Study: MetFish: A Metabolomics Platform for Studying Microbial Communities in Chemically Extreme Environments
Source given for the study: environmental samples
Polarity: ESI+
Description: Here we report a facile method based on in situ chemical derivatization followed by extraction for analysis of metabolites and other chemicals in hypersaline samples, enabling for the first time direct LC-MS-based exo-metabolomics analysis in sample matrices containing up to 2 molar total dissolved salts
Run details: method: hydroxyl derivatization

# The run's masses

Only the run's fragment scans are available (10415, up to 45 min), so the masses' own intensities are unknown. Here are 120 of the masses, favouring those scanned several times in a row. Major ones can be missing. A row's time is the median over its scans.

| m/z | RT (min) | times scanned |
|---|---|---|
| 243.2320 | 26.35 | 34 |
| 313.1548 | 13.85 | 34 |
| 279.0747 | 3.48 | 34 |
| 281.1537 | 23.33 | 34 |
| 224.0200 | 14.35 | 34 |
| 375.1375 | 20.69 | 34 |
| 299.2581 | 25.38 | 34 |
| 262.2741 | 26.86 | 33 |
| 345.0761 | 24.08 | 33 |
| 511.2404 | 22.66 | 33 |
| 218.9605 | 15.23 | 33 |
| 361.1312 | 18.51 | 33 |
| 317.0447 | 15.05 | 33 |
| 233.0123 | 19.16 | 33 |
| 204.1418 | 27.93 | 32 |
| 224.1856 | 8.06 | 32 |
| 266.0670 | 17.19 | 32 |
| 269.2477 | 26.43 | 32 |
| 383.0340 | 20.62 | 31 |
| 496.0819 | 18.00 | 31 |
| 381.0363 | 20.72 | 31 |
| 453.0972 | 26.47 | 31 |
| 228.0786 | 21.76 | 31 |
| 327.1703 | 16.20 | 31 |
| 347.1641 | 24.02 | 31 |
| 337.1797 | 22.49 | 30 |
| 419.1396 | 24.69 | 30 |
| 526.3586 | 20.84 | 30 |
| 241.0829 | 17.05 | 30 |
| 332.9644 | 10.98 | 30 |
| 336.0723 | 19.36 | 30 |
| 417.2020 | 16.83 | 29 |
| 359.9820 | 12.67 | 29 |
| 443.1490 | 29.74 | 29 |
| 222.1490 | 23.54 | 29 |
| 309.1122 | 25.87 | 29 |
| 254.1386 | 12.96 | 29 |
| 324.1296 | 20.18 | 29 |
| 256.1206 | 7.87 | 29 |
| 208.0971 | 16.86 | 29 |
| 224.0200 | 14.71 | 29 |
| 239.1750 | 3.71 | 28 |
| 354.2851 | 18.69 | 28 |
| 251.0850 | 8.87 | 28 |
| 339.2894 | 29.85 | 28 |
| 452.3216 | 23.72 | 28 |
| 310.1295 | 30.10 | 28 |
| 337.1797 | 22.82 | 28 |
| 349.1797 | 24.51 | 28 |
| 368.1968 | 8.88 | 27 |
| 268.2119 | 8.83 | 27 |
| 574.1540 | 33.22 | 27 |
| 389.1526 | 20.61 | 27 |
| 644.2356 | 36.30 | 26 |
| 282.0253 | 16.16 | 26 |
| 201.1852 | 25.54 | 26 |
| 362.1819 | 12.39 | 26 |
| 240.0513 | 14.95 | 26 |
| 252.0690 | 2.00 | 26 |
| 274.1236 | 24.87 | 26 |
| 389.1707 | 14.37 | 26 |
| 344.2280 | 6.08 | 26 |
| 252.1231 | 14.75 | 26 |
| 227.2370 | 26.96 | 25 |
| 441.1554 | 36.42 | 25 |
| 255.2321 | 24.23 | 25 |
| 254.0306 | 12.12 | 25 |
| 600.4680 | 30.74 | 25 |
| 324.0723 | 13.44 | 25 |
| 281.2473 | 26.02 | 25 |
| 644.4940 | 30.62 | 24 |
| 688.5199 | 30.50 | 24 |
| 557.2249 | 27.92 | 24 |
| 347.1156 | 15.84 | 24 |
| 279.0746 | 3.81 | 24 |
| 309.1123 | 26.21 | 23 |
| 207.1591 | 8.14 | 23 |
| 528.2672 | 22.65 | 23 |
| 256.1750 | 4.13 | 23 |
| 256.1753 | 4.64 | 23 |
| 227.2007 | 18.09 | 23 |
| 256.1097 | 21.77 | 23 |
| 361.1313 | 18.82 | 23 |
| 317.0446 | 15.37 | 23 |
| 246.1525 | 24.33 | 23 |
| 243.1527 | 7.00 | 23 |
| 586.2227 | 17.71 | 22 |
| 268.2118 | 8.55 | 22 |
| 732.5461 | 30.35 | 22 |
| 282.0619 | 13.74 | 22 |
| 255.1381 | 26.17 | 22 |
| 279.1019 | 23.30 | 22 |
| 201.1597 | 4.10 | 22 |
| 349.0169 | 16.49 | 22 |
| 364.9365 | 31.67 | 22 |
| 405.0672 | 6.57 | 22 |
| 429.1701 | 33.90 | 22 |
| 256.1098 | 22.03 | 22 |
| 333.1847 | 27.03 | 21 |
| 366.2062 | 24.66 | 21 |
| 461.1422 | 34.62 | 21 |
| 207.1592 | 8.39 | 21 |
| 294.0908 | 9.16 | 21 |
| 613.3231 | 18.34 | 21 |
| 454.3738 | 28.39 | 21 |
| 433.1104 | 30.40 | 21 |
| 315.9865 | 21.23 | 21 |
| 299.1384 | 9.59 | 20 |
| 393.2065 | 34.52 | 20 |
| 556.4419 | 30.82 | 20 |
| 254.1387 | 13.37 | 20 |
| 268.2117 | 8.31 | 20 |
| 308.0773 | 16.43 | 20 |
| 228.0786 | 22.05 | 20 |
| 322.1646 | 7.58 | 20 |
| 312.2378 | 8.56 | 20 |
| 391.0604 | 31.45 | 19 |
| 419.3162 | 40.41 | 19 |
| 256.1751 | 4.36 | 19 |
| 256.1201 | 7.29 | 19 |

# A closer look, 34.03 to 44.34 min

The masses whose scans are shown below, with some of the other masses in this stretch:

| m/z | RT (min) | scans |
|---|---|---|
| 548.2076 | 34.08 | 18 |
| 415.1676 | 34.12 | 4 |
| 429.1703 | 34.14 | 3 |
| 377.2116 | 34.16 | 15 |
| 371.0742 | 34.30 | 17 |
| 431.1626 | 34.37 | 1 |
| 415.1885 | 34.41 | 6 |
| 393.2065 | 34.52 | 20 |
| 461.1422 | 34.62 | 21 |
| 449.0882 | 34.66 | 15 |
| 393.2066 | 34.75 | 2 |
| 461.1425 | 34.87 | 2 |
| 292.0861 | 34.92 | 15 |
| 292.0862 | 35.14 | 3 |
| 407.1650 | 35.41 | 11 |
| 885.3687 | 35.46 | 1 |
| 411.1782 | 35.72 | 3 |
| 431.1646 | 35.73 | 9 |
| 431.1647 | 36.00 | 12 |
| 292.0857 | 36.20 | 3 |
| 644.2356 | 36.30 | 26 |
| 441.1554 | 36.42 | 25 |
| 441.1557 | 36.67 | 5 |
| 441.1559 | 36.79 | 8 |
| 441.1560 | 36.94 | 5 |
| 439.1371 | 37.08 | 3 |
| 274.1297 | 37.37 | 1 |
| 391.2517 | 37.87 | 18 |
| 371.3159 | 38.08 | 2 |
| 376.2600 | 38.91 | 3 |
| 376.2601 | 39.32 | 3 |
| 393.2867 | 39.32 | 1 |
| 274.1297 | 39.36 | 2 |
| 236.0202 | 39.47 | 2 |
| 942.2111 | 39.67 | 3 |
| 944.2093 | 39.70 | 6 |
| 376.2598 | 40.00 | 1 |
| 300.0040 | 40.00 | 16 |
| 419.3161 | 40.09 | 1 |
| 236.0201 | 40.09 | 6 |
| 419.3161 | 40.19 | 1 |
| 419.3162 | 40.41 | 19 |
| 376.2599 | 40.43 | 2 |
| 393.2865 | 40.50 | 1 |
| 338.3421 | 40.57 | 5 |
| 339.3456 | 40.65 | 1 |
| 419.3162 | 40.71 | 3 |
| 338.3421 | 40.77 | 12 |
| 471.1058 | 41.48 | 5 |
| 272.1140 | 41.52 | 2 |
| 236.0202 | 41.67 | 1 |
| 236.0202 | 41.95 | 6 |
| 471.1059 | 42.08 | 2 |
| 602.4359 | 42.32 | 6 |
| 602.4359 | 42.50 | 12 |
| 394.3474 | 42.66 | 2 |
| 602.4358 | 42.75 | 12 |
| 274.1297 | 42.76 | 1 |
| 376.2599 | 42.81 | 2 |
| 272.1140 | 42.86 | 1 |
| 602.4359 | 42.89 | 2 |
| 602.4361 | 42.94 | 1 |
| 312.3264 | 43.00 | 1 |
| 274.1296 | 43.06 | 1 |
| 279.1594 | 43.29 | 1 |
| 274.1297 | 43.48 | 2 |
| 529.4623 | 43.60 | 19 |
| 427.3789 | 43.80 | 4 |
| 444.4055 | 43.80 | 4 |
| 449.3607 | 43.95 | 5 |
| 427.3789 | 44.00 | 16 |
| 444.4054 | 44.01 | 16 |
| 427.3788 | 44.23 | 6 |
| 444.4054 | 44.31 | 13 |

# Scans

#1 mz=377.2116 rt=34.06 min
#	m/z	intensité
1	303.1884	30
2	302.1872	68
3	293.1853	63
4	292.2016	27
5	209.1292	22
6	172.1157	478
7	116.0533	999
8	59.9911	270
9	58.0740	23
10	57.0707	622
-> Ion formula probably C18H37N2S3+.
Peak formulas, by exact mass: 172.1157: C9H18NS+ | 116.0533: C5H10NS+ | 59.9911: CH2NS+ | 57.0707: C4H9+

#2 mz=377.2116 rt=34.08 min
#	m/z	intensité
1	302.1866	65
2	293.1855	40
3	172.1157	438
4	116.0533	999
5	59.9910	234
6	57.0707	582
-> Ion formula probably C18H37N2S3+.
Peak formulas, by exact mass: 172.1157: C9H18NS+ | 116.0533: C5H10NS+ | 59.9910: CH2NS+ | 57.0707: C4H9+

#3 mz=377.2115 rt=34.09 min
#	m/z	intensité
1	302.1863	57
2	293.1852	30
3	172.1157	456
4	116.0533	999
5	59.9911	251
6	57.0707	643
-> Ion formula probably C18H37N2S3+.
Peak formulas, by exact mass: 172.1157: C9H18NS+ | 116.0533: C5H10NS+ | 59.9911: CH2NS+ | 57.0707: C4H9+

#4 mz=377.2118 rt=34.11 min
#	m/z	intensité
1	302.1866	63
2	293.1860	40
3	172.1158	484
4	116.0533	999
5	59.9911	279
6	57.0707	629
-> Ion formula probably C18H37N2S3+.
Peak formulas, by exact mass: 172.1158: C9H18NS+ | 116.0533: C5H10NS+ | 59.9911: CH2NS+ | 57.0707: C4H9+

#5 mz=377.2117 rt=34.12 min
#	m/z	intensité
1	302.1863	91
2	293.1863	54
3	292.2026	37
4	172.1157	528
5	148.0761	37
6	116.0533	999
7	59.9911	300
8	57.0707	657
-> Ion formula probably C18H37N2S3+.
Peak formulas, by exact mass: 172.1157: C9H18NS+ | 116.0533: C5H10NS+ | 59.9911: CH2NS+ | 57.0707: C4H9+

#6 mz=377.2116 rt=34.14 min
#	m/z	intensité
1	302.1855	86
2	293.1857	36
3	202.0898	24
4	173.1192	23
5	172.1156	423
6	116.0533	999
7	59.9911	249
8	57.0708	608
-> Ion formula probably C18H37N2S3+.
Peak formulas, by exact mass: 172.1156: C9H18NS+ | 116.0533: C5H10NS+ | 59.9911: CH2NS+ | 57.0708: C4H9+

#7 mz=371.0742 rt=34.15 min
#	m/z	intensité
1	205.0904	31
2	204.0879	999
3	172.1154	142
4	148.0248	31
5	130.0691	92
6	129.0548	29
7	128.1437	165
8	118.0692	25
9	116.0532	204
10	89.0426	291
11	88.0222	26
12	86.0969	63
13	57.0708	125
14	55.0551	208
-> Low-mass fragments fit 128.1437 C8H18N+, 86.0969 C5H12N+.

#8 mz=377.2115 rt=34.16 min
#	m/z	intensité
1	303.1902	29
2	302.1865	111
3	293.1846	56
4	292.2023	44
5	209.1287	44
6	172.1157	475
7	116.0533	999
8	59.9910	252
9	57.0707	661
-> Ion formula probably C18H37N2S3+.
Peak formulas, by exact mass: 172.1157: C9H18NS+ | 116.0533: C5H10NS+ | 59.9910: CH2NS+ | 57.0707: C4H9+

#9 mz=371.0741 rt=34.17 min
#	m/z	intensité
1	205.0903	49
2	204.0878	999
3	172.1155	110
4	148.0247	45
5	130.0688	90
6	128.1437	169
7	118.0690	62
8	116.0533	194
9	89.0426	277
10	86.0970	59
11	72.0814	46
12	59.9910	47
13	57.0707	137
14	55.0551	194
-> Low-mass fragments fit 128.1437 C8H18N+, 86.0970 C5H12N+.

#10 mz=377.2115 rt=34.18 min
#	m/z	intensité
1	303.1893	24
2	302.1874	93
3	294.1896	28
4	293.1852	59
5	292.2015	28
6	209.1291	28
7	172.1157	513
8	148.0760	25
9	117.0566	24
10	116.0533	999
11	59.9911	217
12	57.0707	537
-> Ion formula probably C18H37N2S3+.
Peak formulas, by exact mass: 172.1157: C9H18NS+ | 116.0533: C5H10NS+ | 59.9911: CH2NS+ | 57.0707: C4H9+

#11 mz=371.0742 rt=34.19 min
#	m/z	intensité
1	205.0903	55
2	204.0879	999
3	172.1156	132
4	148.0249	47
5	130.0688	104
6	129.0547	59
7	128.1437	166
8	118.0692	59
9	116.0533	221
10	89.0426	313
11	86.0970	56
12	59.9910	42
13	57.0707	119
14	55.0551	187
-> Low-mass fragments fit 128.1437 C8H18N+, 86.0970 C5H12N+.

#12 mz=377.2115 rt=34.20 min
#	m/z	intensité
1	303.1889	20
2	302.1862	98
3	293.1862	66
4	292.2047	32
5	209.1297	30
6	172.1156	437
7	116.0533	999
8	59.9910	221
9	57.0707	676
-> Ion formula probably C18H37N2S3+.
Peak formulas, by exact mass: 172.1156: C9H18NS+ | 116.0533: C5H10NS+ | 59.9910: CH2NS+ | 57.0707: C4H9+

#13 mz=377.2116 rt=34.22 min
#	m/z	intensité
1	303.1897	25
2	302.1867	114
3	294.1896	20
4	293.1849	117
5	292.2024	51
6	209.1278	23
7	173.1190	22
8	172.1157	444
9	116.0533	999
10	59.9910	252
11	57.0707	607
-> Ion formula probably C18H37N2S3+.
Peak formulas, by exact mass: 172.1157: C9H18NS+ | 116.0533: C5H10NS+ | 59.9910: CH2NS+ | 57.0707: C4H9+

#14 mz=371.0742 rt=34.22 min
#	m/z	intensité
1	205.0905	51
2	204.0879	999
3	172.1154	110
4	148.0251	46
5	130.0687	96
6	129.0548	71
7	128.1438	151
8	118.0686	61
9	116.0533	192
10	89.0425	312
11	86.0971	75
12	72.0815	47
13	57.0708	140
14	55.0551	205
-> Low-mass fragments fit 129.0548 C6H9O3+, 128.1438 C8H18N+, 86.0971 C5H12N+.

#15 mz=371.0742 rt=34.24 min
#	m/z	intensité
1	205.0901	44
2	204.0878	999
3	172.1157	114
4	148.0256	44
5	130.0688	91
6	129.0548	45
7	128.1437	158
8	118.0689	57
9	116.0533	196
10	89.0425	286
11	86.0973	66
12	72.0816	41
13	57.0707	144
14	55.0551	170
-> Low-mass fragments fit 128.1437 C8H18N+, 86.0973 C5H12N+, 57.0707 C4H9+.

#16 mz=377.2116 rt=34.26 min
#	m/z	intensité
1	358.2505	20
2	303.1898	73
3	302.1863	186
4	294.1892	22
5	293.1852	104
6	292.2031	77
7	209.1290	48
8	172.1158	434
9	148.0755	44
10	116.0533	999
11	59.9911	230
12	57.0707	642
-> Ion formula probably C18H37N2S3+.
Peak formulas, by exact mass: 172.1158: C9H18NS+ | 116.0533: C5H10NS+ | 59.9911: CH2NS+ | 57.0707: C4H9+

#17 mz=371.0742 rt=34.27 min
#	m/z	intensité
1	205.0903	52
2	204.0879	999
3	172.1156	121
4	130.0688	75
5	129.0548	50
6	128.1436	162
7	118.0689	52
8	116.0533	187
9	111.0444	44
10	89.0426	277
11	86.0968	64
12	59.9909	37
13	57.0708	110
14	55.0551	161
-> Low-mass fragments fit 129.0548 C6H9O3+, 128.1436 C8H18N+, 86.0968 C5H12N+.

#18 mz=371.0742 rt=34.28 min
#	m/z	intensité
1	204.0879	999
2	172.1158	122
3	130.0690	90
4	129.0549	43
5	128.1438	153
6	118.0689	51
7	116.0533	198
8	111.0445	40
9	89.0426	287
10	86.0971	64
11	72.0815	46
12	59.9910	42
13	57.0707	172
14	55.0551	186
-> Low-mass fragments fit 128.1438 C8H18N+, 86.0971 C5H12N+.

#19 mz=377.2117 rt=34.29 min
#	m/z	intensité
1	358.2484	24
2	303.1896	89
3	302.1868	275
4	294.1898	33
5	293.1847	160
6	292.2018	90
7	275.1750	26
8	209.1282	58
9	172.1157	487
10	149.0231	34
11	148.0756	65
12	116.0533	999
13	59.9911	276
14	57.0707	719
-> Ion formula probably C18H37N2S3+.
Peak formulas, by exact mass: 172.1157: C9H18NS+ | 116.0533: C5H10NS+ | 59.9911: CH2NS+ | 57.0707: C4H9+

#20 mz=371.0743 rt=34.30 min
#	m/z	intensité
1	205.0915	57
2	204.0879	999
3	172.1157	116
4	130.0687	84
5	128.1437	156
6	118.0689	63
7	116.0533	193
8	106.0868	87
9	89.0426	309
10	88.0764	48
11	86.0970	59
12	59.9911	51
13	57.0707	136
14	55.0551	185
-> Low-mass fragments fit 128.1437 C8H18N+, 106.0868 C4H12NO2+, 86.0970 C5H12N+, 57.0707 C4H9+.

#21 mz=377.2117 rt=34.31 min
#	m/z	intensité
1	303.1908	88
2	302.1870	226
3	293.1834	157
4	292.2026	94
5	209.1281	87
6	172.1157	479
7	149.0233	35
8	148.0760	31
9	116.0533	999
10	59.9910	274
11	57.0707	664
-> Ion formula probably C18H37N2S3+.
Peak formulas, by exact mass: 172.1157: C9H18NS+ | 116.0533: C5H10NS+ | 59.9910: CH2NS+ | 57.0707: C4H9+

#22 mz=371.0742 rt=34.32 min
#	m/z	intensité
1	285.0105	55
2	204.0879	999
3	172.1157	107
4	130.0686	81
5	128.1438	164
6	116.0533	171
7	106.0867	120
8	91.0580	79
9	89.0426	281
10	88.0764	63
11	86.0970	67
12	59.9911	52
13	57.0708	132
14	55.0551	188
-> Low-mass fragments fit 128.1438 C8H18N+, 106.0867 C4H12NO2+, 88.0764 C4H10NO+, 86.0970 C5H12N+.

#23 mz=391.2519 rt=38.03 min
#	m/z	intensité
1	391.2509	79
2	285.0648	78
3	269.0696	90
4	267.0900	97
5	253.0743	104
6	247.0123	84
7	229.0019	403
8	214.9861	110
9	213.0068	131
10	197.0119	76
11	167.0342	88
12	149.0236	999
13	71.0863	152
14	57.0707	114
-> Low-mass fragments fit 149.0236 C8H5O3+, 71.0863 C5H11+. Commonly read as 149.0236 (phthalate), though other structures fit.

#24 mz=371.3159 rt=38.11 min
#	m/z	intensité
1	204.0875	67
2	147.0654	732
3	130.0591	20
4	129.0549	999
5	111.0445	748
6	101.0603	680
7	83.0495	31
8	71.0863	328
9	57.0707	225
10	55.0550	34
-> Neutral formula C22H42O4 ([M+H]+); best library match Di(2-ethylhexyl) adipate, SMILES C(CCC(=O)OCC(CC)CCCC)CC(=O)OCC(CC)CCCC.
Peak formulas, by exact mass: 147.0654: C6H11O4+ | 129.0549: C6H9O3+ | 111.0445: C6H7O2+ | 101.0603: C5H9O2+ | 83.0495: C5H7O+ | 71.0863: C5H11+ | 57.0707: C4H9+ (piece *CCCC) | 55.0550: C4H7+

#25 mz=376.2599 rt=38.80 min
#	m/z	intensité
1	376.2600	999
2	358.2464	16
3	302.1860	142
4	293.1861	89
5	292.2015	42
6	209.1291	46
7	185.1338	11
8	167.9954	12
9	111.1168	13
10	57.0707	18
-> Composition C21H34N3O3+; not identified further.

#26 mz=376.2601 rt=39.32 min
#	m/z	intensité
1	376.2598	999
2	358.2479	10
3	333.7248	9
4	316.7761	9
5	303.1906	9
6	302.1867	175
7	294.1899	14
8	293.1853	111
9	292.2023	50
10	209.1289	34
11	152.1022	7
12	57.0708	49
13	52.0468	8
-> Composition C21H34N3O3+; not identified further.

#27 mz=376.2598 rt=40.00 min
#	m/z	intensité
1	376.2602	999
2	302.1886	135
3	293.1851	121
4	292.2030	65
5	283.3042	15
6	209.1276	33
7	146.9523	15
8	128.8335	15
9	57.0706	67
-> Ion formula probably C21H34N3O3+. The call may need more than this one scan.
Peak formulas, by exact mass: 376.2602: C21H34N3O3+ (precursor) | 302.1886: C17H24N3O2+ (loss of C4H10O) | 292.2030: C16H26N3O2+ (loss of C5H8O) | 57.0706: C4H9+
Candidates for C21H33N3O3 [M+H]+, with the chance of each: 0.27 CC(C)(C)C(=O)Nc1cc(NC(=O)C(C)(C)C)cc(NC(=O)C(C)(C)C)c1 | 0.06 N-[3,5-bis(2-methylbutanoylamino)phenyl]-2-methylbutanamide, CCC(C)C(=O)Nc1cc(NC(=O)C(C)CC)cc(NC(=O)C(C)CC)c1 | 0.67 other

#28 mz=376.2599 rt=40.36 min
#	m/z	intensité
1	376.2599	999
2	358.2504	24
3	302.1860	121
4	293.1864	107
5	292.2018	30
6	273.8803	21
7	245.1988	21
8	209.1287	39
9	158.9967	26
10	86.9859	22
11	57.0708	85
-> Composition C21H34N3O3+; not identified further.

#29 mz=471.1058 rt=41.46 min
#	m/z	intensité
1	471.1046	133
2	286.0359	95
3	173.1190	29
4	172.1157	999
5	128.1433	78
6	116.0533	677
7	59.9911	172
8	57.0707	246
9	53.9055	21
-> Reads as aluminium adduct ion (AlC17H25O12Na+).

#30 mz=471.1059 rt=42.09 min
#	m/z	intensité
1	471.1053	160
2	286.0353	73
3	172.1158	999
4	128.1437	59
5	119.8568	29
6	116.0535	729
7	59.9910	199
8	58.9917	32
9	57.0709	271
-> Reads as aluminium adduct ion (AlC17H25O12Na+).

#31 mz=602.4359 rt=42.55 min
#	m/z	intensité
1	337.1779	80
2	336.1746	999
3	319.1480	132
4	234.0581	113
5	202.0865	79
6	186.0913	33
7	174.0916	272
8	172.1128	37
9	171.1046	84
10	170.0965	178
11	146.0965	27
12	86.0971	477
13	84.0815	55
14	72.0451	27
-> Likely formula C35H59N3O3S ([M+H]+, ion C35H60N3O3S+). Likely class: Naphthalenes.
Peak formulas, by exact mass: 336.1746: C17H26N3O2S+ | 202.0865: C12H12NO2+ | 174.0916: C11H12NO+ | 170.0965: C12H12N+ | 86.0971: C5H12N+ | 84.0815: C5H10N+
Candidates for C35H59N3O3S [M+H]+, with the chance of each: 0.21 CCCCCCCCCCCCCCCCCC(=O)NCCCCCNS(=O)(=O)c1cccc2c(N(C)C)cccc12 (in silico) | 0.79 other

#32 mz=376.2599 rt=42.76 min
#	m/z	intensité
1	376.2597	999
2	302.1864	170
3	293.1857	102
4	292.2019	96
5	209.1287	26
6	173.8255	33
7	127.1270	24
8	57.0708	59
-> Ion formula probably C21H34N3O3+. The call may need more than this one scan.

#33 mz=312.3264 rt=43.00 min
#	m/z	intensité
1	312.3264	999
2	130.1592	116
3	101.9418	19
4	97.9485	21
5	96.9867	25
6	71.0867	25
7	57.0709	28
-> Composition C20H42NO+; not identified further.
Peak formulas, by exact mass: 312.3264: C20H42NO+ (precursor) | 130.1592: C8H20N+ | 71.0867: C5H11+ | 57.0709: C4H9+
Candidates for C20H41NO [M+H]+, with the chance of each: 0.21 N,N-dibutyldodecanamide, CCCCCCCCCCCC(=O)N(CCCC)CCCC | 0.09 Icosanamide, CCCCCCCCCCCCCCCCCCCC(N)=O | 0.08 N-octyldodecanamide, CCCCCCCCCCCC(=O)NCCCCCCCC | 0.07 2-(octylamino)dodecan-3-one, CCCCCCCCCC(=O)C(C)NCCCCCCCC | 0.55 other

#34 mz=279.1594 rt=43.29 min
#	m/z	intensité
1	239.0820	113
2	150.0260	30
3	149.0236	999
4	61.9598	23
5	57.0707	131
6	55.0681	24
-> Likely formula C16H22O4 ([M+H]+, ion C16H23O4+). Likely class: Benzene and substituted derivatives.
Peak formulas, by exact mass: 149.0236: C8H5O3+ | 57.0707: C4H9+

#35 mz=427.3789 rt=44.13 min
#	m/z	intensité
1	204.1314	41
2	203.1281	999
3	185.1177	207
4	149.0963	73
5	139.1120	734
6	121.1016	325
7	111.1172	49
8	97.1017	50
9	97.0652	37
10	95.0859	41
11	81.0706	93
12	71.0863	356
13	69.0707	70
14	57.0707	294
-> Likely formula C26H50O4 ([M+H]+, ion C26H51O4+).
Peak formulas, by exact mass: 203.1281: C10H19O4+ | 185.1177: C10H17O3+ | 149.0963: C10H13O+ | 139.1120: C9H15O+ | 121.1016: C9H13+ | 111.1172: C8H15+ | 97.1017: C7H13+ | 95.0859: C7H11+ | 81.0706: C6H9+ | 71.0863: C5H11+ | 69.0707: C5H9+ | 57.0707: C4H9+
Candidates for C26H50O4 [M+H]+, with the chance of each: 0.11 bis (2ethylhexyl) sebacate, CCCCC(CC)COC(=O)CCCCCCCCC(=O)OCC(CC)CCCC | 0.08 Dioctyl sebacate, CCCCCCCCOC(=O)CCCCCCCCC(=O)OCCCCCCCC | 0.81 other

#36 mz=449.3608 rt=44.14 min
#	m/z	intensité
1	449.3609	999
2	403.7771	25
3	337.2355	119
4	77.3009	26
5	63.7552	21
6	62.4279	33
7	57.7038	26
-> Elutes with scan 35, and the two masses fit one molecule, C26H50O4, as [M+H]+ there and [M+Na]+ here. So this ion is probably C26H50NaO4+.

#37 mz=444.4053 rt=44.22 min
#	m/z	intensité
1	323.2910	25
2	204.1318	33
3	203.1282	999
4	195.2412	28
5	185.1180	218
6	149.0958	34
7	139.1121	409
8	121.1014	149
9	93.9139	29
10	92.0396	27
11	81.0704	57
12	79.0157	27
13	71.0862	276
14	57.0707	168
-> Likely formula C26H50O4 ([M+NH4]+, ion C26H54NO4+). Likely class: Fatty Acyls.
Peak formulas, by exact mass: 203.1282: C10H19O4+ | 185.1180: C10H17O3+ | 139.1121: C9H15O+ | 121.1014: C9H13+ | 81.0704: C6H9+ | 71.0862: C5H11+ | 57.0707: C4H9+
Candidates for C26H50O4 [M+NH4]+, with the chance of each: 0.22 bis (2ethylhexyl) sebacate, CCCCC(CC)COC(=O)CCCCCCCCC(=O)OCC(CC)CCCC | 0.08 Dioctyl sebacate, CCCCCCCCOC(=O)CCCCCCCCC(=O)OCCCCCCCC | 0.70 other

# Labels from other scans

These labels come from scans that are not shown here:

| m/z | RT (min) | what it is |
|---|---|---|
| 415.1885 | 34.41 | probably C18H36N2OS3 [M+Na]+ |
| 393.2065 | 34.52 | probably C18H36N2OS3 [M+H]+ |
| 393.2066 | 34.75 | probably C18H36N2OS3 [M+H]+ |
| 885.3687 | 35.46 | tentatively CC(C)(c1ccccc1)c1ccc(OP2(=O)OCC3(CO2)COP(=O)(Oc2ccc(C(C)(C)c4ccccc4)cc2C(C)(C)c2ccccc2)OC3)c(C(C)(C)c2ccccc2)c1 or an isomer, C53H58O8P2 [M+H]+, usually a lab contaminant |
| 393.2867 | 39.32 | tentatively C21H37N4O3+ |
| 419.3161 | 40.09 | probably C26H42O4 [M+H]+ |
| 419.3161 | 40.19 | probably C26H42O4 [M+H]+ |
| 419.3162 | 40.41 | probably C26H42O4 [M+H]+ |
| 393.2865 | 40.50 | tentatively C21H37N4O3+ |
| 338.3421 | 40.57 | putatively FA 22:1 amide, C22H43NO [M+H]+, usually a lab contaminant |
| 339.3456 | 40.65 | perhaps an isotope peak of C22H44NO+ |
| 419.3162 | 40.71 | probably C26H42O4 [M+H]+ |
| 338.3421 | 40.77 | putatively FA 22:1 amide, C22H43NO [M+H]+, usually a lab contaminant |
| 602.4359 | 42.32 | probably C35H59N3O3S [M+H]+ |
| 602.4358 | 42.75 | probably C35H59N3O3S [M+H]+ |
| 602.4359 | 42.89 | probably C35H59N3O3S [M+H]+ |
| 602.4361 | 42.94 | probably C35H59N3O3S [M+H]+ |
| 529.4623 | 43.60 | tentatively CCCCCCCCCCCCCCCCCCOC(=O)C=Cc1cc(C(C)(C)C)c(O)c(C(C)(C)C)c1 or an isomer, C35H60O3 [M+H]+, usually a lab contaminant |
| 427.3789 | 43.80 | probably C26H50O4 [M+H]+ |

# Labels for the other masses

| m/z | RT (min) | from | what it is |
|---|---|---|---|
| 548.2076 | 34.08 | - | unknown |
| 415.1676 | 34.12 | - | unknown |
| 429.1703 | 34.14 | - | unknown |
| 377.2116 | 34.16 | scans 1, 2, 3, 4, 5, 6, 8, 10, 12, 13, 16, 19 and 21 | tentatively C18H37N2S3+ |
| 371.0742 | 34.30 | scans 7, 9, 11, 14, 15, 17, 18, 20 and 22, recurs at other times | unknown (perhaps background, or a peak's tail) |
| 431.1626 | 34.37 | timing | probably [M+K]+ of the molecule that gives 415.1885 (C18H36N2OS3) |
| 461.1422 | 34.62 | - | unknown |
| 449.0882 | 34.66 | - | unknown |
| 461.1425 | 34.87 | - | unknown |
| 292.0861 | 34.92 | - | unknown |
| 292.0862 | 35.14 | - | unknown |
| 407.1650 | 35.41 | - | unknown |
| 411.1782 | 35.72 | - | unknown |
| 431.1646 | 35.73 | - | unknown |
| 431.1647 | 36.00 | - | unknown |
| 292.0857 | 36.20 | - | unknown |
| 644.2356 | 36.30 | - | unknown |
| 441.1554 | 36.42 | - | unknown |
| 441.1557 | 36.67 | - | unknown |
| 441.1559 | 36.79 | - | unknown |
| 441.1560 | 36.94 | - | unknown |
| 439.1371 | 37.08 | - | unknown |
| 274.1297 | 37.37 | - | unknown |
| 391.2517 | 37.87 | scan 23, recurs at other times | unknown (perhaps background, or a peak's tail) |
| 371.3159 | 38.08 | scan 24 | putatively Di(2-ethylhexyl) adipate, C22H42O4 [M+H]+, usually a lab contaminant |
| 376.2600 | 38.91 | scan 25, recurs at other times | probably C21H34N3O3+ (perhaps background, or a peak's tail) |
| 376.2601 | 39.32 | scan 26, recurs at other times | probably C21H34N3O3+ (perhaps background, or a peak's tail) |
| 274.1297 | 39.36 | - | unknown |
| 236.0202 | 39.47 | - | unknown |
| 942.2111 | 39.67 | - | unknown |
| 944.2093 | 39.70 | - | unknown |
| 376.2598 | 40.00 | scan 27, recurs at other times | tentatively C21H34N3O3+ (perhaps background, or a peak's tail) |
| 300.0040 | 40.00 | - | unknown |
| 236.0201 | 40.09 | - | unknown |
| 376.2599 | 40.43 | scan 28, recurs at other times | probably C21H34N3O3+ (perhaps background, or a peak's tail) |
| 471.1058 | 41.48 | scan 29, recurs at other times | probably an aluminium adduct ion (perhaps background, or a peak's tail) |
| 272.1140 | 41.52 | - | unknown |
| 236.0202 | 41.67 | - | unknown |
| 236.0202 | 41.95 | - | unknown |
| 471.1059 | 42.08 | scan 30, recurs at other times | probably an aluminium adduct ion (perhaps background, or a peak's tail) |
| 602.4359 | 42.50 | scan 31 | probably C35H59N3O3S [M+H]+ |
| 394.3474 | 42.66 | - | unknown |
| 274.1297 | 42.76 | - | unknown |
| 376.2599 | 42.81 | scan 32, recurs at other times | tentatively C21H34N3O3+ (perhaps background, or a peak's tail) |
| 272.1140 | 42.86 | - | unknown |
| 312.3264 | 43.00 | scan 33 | C20H42NO+ |
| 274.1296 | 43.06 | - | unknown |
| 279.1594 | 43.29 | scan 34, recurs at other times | probably C16H22O4 [M+H]+ (perhaps background, or a peak's tail) |
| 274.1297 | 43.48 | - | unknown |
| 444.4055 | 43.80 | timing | probably [M+NH4]+ of the molecule that gives 427.3789 (C26H50O4) |
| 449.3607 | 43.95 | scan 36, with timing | probably [M+Na]+ of the molecule that gives 427.3789 (C26H50O4) |
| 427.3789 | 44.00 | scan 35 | probably C26H50O4 [M+H]+ |
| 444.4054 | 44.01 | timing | probably [M+NH4]+ of the molecule that gives 427.3789 (C26H50O4) |
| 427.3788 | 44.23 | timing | probably [M+H]+ of the molecule that gives 444.4054 (C26H50O4) |
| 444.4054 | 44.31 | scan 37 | probably C26H50O4 [M+NH4]+ |

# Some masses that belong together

- At 34.41 min, 2 masses probably come from one molecule, C18H36N2OS3: 415.1885 [M+Na]+ and 431.1626 [M+K]+.
- At 43.80 min, 2 masses probably come from one molecule, C26H50O4: 427.3789 [M+H]+ and 444.4055 [M+NH4]+.
- At 44.00 min, 3 masses probably come from one molecule, C26H50O4: 427.3789 [M+H]+, 449.3607 [M+Na]+ and 444.4054 [M+NH4]+.
- At 44.31 min, 2 masses probably come from one molecule, C26H50O4: 444.4054 [M+NH4]+ and 427.3788 [M+H]+.